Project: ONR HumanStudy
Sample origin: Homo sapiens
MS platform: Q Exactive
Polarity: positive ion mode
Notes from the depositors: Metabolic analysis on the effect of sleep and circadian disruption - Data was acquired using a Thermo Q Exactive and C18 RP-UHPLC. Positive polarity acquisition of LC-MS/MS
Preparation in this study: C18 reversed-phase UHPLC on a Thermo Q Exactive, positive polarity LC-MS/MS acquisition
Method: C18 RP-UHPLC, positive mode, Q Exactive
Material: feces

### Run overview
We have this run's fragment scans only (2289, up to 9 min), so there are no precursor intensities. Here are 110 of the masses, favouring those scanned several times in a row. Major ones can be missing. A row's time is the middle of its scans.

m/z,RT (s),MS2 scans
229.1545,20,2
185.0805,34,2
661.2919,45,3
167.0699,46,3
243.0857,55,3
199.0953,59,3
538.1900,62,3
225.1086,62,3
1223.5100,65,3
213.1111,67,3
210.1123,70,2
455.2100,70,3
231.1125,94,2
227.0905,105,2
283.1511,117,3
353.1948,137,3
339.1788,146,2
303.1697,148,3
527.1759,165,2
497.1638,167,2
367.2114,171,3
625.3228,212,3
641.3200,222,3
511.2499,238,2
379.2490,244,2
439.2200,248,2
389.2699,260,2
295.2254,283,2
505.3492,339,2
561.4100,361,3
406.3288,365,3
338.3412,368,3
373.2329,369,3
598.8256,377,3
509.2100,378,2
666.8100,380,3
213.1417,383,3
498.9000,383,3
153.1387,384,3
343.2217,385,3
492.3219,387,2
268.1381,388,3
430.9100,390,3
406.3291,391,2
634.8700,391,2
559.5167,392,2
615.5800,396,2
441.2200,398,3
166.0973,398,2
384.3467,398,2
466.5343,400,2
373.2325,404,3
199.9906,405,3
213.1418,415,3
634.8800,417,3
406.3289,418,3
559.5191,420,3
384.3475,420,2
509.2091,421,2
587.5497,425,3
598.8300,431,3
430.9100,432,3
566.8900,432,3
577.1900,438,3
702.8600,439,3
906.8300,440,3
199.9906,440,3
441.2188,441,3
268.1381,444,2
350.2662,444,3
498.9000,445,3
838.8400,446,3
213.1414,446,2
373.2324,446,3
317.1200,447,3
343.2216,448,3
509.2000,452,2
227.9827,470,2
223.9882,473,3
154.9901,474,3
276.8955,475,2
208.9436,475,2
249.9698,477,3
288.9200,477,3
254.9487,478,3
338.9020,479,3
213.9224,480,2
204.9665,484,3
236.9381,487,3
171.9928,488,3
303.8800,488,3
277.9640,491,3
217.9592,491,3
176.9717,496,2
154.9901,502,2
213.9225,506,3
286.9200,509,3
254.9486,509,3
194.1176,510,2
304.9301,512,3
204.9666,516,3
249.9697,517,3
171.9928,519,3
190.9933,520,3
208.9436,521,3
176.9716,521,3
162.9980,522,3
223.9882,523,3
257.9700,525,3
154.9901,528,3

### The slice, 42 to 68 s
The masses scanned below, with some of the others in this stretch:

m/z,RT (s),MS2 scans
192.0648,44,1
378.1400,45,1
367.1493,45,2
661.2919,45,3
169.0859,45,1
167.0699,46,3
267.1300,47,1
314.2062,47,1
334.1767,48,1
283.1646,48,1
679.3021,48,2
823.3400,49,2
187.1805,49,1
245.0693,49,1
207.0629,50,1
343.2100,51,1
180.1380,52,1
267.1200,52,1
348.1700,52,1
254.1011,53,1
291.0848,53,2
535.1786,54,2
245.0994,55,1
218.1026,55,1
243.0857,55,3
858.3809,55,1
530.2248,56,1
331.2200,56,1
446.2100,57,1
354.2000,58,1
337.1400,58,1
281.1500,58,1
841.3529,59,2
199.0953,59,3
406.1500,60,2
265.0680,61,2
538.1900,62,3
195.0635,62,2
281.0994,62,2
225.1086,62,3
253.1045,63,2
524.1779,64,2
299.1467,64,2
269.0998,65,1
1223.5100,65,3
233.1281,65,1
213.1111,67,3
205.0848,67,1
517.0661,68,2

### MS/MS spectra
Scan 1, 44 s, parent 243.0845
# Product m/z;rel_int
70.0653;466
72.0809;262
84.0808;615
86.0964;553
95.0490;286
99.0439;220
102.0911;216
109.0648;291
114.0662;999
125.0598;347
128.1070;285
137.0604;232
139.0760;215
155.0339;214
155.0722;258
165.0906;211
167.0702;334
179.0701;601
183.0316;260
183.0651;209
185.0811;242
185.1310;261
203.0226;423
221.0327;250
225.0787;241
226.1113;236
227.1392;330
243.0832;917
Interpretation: Small ions: 84.0808 C5H10N+, 72.0809 C4H10N+, 70.0653 C4H8N+.

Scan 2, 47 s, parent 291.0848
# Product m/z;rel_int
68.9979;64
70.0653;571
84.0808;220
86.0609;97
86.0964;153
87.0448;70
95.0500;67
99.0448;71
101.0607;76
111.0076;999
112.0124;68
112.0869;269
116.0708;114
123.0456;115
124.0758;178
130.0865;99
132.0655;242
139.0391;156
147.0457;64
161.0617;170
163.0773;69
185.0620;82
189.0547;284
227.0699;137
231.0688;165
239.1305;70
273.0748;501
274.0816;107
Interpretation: Losses from the precursor: H2O to 273.0748, CH2O2 + H2O to 227.0699. Small ions: 132.0655 C5H10NO3+, 130.0865 C6H12NO2+, 116.0708 C5H10NO2+, 111.0076 C5H3O3+, 99.0448 C5H7O2+, 95.0500 C6H7O+, 87.0448 C4H7O2+, 86.0964 C5H12N+, 86.0609 C4H8NO+, 84.0808 C5H10N+, 70.0653 C4H8N+.

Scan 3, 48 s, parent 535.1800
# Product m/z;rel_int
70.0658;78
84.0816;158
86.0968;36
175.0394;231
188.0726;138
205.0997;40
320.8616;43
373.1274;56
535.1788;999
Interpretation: Losses from the precursor: C6H10O5 to 373.1274. Small ions: 86.0968 C5H12N+, 84.0816 C5H10N+, 70.0658 C4H8N+.

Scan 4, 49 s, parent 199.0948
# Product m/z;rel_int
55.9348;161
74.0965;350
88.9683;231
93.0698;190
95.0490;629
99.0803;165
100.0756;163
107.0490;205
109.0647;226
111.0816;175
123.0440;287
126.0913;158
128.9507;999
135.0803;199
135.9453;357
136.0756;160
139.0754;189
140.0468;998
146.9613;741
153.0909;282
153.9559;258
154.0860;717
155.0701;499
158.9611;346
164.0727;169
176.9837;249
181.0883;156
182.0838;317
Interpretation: Small ions: 93.0698 C7H9+.

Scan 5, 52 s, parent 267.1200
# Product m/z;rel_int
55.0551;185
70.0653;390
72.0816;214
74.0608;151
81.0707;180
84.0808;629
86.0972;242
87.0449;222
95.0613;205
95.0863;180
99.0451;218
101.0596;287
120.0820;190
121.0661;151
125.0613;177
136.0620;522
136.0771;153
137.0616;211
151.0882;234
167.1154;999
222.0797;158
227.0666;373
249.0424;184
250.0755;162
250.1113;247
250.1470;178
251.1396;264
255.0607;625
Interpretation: Small ions: 99.0451 C5H7O2+, 95.0863 C7H11+, 87.0449 C4H7O2+, 84.0808 C5H10N+, 81.0707 C6H9+, 74.0608 C3H8NO+, 72.0816 C4H10N+, 70.0653 C4H8N+, 55.0551 C4H7+.

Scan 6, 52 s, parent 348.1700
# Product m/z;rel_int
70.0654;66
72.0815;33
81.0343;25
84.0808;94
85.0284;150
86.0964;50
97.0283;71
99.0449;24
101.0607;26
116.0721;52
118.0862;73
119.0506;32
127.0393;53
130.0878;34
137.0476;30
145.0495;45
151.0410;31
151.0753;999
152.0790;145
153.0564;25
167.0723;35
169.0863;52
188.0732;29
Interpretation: Small ions: 127.0393 C6H7O3+, 118.0862 C5H12NO2+, 85.0284 C4H5O2+, 84.0808 C5H10N+, 70.0654 C4H8N+.

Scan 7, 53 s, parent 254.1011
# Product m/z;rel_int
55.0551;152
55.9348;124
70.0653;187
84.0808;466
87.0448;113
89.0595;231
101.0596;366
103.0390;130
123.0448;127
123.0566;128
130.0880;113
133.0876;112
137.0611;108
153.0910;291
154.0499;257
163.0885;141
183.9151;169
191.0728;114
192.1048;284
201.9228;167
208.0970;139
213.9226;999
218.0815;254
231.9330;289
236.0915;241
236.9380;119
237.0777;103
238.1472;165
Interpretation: Losses from the precursor: H2O to 236.0915. Small ions: 103.0390 C4H7O3+, 89.0595 C4H9O2+, 87.0448 C4H7O2+, 84.0808 C5H10N+, 70.0653 C4H8N+, 55.0551 C4H7+.

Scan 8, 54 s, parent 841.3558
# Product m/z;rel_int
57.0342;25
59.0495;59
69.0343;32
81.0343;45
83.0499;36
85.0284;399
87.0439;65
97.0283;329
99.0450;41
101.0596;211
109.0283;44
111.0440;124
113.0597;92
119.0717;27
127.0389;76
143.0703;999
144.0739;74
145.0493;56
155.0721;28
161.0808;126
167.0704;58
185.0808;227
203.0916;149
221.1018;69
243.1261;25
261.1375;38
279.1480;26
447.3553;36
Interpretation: Small ions: 87.0439 C4H7O2+, 85.0284 C4H5O2+, 59.0495 C3H7O+.

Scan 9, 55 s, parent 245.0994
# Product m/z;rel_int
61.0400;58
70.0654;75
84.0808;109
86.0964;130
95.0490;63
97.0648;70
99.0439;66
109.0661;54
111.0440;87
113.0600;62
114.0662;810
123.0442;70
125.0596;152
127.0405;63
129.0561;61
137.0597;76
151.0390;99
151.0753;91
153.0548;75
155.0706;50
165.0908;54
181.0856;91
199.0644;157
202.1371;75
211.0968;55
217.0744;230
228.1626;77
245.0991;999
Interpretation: Small ions: 86.0964 C5H12N+, 84.0808 C5H10N+, 70.0654 C4H8N+.

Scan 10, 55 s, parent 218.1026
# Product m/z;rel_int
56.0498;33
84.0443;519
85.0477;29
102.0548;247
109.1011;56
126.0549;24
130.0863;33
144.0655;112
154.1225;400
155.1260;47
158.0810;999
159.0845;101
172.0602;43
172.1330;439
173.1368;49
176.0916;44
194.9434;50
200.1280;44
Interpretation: Tentatively 4-acetamido-5-ethoxy-5-oxopentanoic acid, CCOC(=O)C(CCC(=O)O)NC(C)=O (C9H15NO5, [M+H]+). Confidence 0.60.
Assigned peaks: 84.0443 C4H6NO+ (loss of C5H10O4); 102.0548 C4H8NO2+ (loss of C5H8O3); 109.1011 C8H13+ (loss of CH3NO5); 144.0655 C6H10NO3+ (loss of C3H6O2); 158.0810 C7H12NO3+ (loss of C2H4O2); 172.0602 C7H10NO4+ (loss of C2H6O); 176.0916 C7H14NO4+ (loss of C2H2O)
Structure candidates for C9H15NO5 [M+H]+, most likely first: 4-acetamido-5-ethoxy-5-oxopentanoic acid, CCOC(=O)C(CCC(=O)O)NC(C)=O 60%; 2-(butanoylamino)pentanedioic acid, CCCC(=O)NC(CCC(=O)O)C(=O)O 4%; 2-acetamido-5-ethoxy-5-oxopentanoic acid, CCOC(=O)CCC(NC(C)=O)C(=O)O 4%; other 32%

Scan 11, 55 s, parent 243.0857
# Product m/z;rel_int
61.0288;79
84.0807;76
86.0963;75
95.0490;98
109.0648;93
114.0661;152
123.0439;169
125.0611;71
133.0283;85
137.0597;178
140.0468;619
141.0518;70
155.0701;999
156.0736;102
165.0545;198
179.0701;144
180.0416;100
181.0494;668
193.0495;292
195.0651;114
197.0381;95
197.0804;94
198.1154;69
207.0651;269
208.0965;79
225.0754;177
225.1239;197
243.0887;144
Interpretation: Likely formula C11H14O6 ([M+H]+, ion C11H15O6+). Confidence 0.95.
Assigned peaks: 61.0288 C2H5O2+ (loss of C9H10O4); 95.0490 C6H7O+ (loss of C5H8O5); 109.0648 C7H9O+ (loss of C4H6O5); 123.0439 C7H7O2+ (loss of C4H8O4); 133.0283 C8H5O2+; 137.0597 C8H9O2+ (loss of C3H6O4); 140.0468 C7H8O3+•; 155.0701 C8H11O3+ (loss of C3H4O3); 165.0545 C9H9O3+ (loss of C2H6O3); 179.0701 C10H11O3+ (loss of CH2O2 + H2O); 180.0416 C9H8O4+•; 181.0494 C9H9O4+ (loss of C2H6O2); 193.0495 C10H9O4+; 195.0651 C10H11O4+ (loss of CH4O2); 197.0804 C10H13O4+ (loss of CH2O2); 207.0651 C11H11O4+ (loss of 2 H2O); 225.0754 C11H13O5+ (loss of H2O); 243.0887 precursor
Structure candidates for C11H14O6 [M+H]+, most likely first: 2,3-dihydroxy-1-(4-hydroxy-3,5-dimethoxyphenyl)propan-1-one, COc1cc(C(=O)C(O)CO)cc(OC)c1O 48%; methyl 2-hydroxy-2-(4-hydroxy-3,5-dimethoxyphenyl)acetate, COC(=O)C(O)c1cc(OC)c(O)c(OC)c1 4%; other 48%

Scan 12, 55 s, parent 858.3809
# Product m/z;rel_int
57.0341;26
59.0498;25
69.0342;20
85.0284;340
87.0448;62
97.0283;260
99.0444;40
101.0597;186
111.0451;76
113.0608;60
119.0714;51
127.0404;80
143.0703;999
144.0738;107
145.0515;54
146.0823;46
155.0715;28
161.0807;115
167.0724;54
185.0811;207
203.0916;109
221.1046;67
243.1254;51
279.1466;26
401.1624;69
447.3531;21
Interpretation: Tentative composition C33H64NO24+. Confidence 0.58.
Assigned peaks: 85.0284 C4H5O2+; 87.0448 C4H7O2+; 97.0283 C5H5O2+; 99.0444 C5H7O2+; 101.0597 C5H9O2+; 143.0703 C7H11O3+; 161.0807 C7H13O4+; 185.0811 C9H13O4+; 203.0916 C9H15O5+

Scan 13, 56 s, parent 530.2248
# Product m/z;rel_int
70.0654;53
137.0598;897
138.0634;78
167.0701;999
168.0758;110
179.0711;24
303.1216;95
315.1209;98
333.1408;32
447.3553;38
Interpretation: Likely formula C24H32O12 ([M+NH4]+, ion C24H36NO12+). Confidence 0.99.
Assigned peaks: 137.0598 C8H9O2+; 167.0701 C9H11O3+; 303.1216 C17H19O5+

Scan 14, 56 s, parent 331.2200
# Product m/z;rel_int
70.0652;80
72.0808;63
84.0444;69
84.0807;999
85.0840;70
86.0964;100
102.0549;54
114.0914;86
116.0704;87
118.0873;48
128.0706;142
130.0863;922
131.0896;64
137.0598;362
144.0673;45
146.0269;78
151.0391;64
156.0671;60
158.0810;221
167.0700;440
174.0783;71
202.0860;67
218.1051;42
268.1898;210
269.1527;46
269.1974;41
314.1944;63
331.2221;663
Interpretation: Tentative composition C16H31N2O5+. Confidence 0.66.
Assigned peaks: 70.0652 C4H8N+; 72.0808 C4H10N+; 84.0444 C4H6NO+; 84.0807 C5H10N+; 86.0964 C5H12N+; 102.0549 C4H8NO2+; 114.0914 C6H12NO+; 116.0704 C5H10NO2+; 128.0706 C6H10NO2+; 130.0863 C6H12NO2+; 137.0598 C8H9O2+; 151.0391 C8H7O3+; 158.0810 C7H12NO3+ (loss of C9H19NO2); 167.0700 C9H11O3+; 268.1898 C15H26NO3+ (loss of CH5NO2); 314.1944 C16H28NO5+ (loss of NH3); 331.2221 precursor

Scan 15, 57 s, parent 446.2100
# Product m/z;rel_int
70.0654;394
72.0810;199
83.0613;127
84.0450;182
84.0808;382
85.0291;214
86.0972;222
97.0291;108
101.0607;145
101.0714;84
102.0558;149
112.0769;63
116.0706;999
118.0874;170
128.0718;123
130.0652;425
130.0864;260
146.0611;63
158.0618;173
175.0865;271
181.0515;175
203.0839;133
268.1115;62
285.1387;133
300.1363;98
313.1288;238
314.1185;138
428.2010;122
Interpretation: Losses from the precursor: H2O to 428.2010. Small ions: 130.0652 C9H8N+, 116.0706 C5H10NO2+, 102.0558 C4H8NO2+, 101.0714 C4H9N2O+, 97.0291 C5H5O2+, 86.0972 C5H12N+, 85.0291 C4H5O2+, 84.0808 C5H10N+, 84.0450 C4H6NO+, 83.0613 C4H7N2+, 72.0810 C4H10N+, 70.0654 C4H8N+. Ranked ion formulas (unconfirmed): C23H32N3O4S+, score 0.42.

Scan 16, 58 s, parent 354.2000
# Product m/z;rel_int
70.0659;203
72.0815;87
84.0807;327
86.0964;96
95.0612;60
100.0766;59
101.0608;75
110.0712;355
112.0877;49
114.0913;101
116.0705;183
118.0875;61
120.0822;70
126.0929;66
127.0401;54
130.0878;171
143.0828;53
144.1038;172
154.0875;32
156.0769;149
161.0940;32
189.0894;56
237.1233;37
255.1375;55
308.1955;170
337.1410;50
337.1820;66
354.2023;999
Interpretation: Losses from the precursor: CH2O2 to 308.1955. Small ions: 116.0705 C5H10NO2+, 100.0766 C5H10NO+, 95.0612 C5H7N2+, 86.0964 C5H12N+, 84.0807 C5H10N+, 72.0815 C4H10N+, 70.0659 C4H8N+. Ranked ion formulas (unconfirmed): C17H28N3O5+, score 0.14.

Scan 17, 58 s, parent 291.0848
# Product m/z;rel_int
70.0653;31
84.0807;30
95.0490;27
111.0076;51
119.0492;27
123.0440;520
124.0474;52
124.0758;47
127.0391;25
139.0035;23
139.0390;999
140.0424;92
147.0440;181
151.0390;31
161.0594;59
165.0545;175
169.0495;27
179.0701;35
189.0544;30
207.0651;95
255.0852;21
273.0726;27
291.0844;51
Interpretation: epicatechin, C15H14O6, [M+H]+, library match (level 2). SMILES Oc1cc(O)c2c(c1)OC(c1ccc(O)c(O)c1)C(O)C2 Could also be 3`,4,4`,5,7-Pentahydroxyflavan (Oc1cc(O)c2c(c1)OC(c1ccc(O)c(O)c1)CC2O).
Assigned peaks: 95.0490 C6H7O+ (loss of C9H8O5); 119.0492 C8H7O+ (loss of C7H8O5); 123.0440 C7H7O2+ (loss of C8H8O4); 127.0391 C6H7O3+ (loss of C9H8O3); 139.0390 C7H7O3+ (loss of C8H8O3); 147.0440 C9H7O2+ (loss of C6H8O4); 151.0390 C8H7O3+ (loss of C7H8O3); 161.0594 C10H9O2+ (loss of C5H6O4); 165.0545 C9H9O3+ (loss of C6H6O3); 169.0495 C8H9O4+ (loss of C7H6O2); 179.0701 C10H11O3+ (loss of C5H4O3); 189.0544 C11H9O3+ (loss of C4H6O3); 207.0651 C11H11O4+ (loss of C4H4O2); 291.0844 precursor

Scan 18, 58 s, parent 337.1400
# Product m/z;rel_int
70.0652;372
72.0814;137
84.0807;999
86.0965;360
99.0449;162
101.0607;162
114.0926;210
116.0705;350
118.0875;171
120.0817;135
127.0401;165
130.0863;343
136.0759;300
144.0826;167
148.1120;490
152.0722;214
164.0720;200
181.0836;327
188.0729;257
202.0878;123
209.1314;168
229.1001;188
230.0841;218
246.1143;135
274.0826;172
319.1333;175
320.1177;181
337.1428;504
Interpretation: Small ions: 148.1120 C10H14N+, 136.0759 C8H10NO+, 120.0817 C8H10N+, 116.0705 C5H10NO2+, 101.0607 C5H9O2+, 99.0449 C5H7O2+, 86.0965 C5H12N+, 84.0807 C5H10N+, 72.0814 C4H10N+, 70.0652 C4H8N+.

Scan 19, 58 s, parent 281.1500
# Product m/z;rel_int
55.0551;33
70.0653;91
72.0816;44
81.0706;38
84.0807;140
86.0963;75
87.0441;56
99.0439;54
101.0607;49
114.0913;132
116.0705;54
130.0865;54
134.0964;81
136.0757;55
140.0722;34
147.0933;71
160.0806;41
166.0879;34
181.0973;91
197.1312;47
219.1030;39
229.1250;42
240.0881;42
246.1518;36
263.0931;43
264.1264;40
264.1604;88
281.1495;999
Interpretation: Tentative composition C14H21N2O4+. This spectrum alone may not be enough to confirm it. Confidence 0.57.
Assigned peaks: 55.0551 C4H7+; 70.0653 C4H8N+; 72.0816 C4H10N+; 81.0706 C6H9+; 84.0807 C5H10N+ (loss of C9H11NO4); 86.0963 C5H12N+ (loss of C9H9NO4); 87.0441 C4H7O2+ (loss of C10H14N2O2); 99.0439 C5H7O2+ (loss of C9H14N2O2); 101.0607 C5H9O2+ (loss of C9H12N2O2); 114.0913 C6H12NO+ (loss of C8H9NO3); 116.0705 C5H10NO2+ (loss of C9H11NO2); 130.0865 C6H12NO2+ (loss of C8H9NO2); 134.0964 C9H12N+ (loss of C5H9NO4); 136.0757 C8H10NO+ (loss of C6H11NO3); 181.0973 C9H13N2O2+ (loss of C5H8O2); 281.1495 precursor
Structure candidates for C14H21N2O4 [M]+, most likely first: C[N+](C)(C)CC(=O)NC(Cc1ccc(O)cc1)C(=O)O 35%; other 65%

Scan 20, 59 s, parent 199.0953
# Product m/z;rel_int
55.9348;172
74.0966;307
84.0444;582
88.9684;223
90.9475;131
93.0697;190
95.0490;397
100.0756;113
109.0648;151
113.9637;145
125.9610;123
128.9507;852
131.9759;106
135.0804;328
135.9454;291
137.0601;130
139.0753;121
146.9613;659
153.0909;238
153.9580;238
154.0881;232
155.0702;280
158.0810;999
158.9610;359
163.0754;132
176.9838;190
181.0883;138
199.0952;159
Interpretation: The ion is C10H15O4+. This scan alone may not settle the call. Some main peaks are unassigned, so the spectrum may be mixed.

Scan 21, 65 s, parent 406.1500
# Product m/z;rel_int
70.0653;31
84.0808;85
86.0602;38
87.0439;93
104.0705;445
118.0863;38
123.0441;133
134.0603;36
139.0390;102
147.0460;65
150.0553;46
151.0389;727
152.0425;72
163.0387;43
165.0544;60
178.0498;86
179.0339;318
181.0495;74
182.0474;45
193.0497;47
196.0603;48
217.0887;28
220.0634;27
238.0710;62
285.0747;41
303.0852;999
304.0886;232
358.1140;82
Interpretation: Likely formula C20H23NO8 ([M+H]+, ion C20H24NO8+). Confidence 0.92.
Assigned peaks: 84.0808 C5H10N+; 87.0439 C4H7O2+; 104.0705 C4H10NO2+; 123.0441 C7H7O2+; 139.0390 C7H7O3+; 150.0553 C8H8NO2+; 151.0389 C8H7O3+; 163.0387 C9H7O3+; 165.0544 C9H9O3+; 178.0498 C9H8NO3+; 179.0339 C9H7O4+; 181.0495 C9H9O4+; 193.0497 C10H9O4+; 196.0603 C9H10NO4+; 238.0710 C11H12NO5+ (loss of C9H12O3); 285.0747 C16H13O5+ (loss of C4H11NO3); 303.0852 C16H15O6+ (loss of C4H9NO2)
Structure candidates for C20H23NO8 [M+H]+, most likely first: O=C(O)CCCNCc1c(O)cc(O)c2c1OC(c1ccc(O)c(O)c1)C(O)C2 (in silico) 20%; other 80%

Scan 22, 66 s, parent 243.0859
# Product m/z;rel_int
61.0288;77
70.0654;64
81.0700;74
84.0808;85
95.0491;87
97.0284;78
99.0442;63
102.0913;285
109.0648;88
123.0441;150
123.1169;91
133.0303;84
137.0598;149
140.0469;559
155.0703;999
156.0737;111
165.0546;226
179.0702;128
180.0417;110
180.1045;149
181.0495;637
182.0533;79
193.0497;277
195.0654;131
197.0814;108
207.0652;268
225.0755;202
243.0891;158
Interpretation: Likely formula C11H14O6 ([M+H]+, ion C11H15O6+). Confidence 0.96.
Assigned peaks: 61.0288 C2H5O2+ (loss of C9H10O4); 81.0700 C6H9+ (loss of C5H6O6); 95.0491 C6H7O+ (loss of C5H8O5); 97.0284 C5H5O2+ (loss of C6H10O4); 99.0442 C5H7O2+ (loss of C6H8O4); 109.0648 C7H9O+ (loss of C4H6O5); 123.0441 C7H7O2+ (loss of C4H8O4); 137.0598 C8H9O2+ (loss of C3H6O4); 140.0469 C7H8O3+•; 155.0703 C8H11O3+ (loss of C3H4O3); 165.0546 C9H9O3+ (loss of C2H6O3); 179.0702 C10H11O3+ (loss of CH2O2 + H2O); 180.0417 C9H8O4+•; 181.0495 C9H9O4+ (loss of C2H6O2); 193.0497 C10H9O4+; 195.0654 C10H11O4+ (loss of CH4O2); 197.0814 C10H13O4+ (loss of CH2O2); 207.0652 C11H11O4+ (loss of 2 H2O); 225.0755 C11H13O5+ (loss of H2O); 243.0891 precursor
Structure candidates for C11H14O6 [M+H]+, most likely first: 2,3-dihydroxy-1-(4-hydroxy-3,5-dimethoxyphenyl)propan-1-one, COc1cc(C(=O)C(O)CO)cc(OC)c1O 48%; methyl 2-hydroxy-2-(4-hydroxy-3,5-dimethoxyphenyl)acetate, COC(=O)C(O)c1cc(OC)c(O)c(OC)c1 4%; other 48%

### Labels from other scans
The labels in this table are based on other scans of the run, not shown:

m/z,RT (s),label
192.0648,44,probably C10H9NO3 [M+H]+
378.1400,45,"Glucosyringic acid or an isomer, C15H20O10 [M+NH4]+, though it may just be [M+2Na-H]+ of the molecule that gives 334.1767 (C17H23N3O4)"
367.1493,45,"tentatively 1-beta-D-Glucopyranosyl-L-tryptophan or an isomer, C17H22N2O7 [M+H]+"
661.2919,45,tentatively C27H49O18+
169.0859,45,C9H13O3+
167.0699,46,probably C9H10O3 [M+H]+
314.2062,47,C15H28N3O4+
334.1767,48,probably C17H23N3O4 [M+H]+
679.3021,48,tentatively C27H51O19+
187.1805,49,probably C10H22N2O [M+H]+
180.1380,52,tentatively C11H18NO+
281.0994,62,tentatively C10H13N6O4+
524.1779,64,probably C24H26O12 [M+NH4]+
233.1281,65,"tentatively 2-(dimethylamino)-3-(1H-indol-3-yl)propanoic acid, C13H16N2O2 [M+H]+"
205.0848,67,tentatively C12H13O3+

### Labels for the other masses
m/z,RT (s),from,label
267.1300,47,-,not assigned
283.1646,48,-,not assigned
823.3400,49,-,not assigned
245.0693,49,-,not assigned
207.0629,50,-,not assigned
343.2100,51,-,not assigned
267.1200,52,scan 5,not assigned
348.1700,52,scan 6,not assigned
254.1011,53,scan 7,not assigned
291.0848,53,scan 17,"putatively epicatechin or an isomer, C15H14O6 [M+H]+"
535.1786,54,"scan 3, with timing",probably [M+Na]+ of the molecule that gives 530.2248 (C24H32O12)
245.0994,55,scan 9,not assigned
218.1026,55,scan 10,"tentatively 4-acetamido-5-ethoxy-5-oxopentanoic acid, C9H15NO5 [M+H]+"
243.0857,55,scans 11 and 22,probably C11H14O6 [M+H]+
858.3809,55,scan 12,tentatively C33H64NO24+
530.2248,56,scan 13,probably C24H32O12 [M+NH4]+
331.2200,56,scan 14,tentatively C16H31N2O5+
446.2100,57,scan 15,not assigned
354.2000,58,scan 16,not assigned
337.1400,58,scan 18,not assigned
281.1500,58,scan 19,tentatively C14H21N2O4+
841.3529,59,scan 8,not assigned
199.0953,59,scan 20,probably C10H15O4+ (the spectrum may be mixed)
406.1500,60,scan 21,probably C20H23NO8 [M+H]+
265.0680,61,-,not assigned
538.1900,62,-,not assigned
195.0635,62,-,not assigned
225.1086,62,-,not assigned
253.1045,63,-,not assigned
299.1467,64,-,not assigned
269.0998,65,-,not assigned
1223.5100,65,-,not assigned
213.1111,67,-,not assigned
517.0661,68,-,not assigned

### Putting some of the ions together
- At 56 s, 2 masses probably come from one molecule, C24H32O12: 530.2248 [M+NH4]+ and 535.1786 [M+Na]+.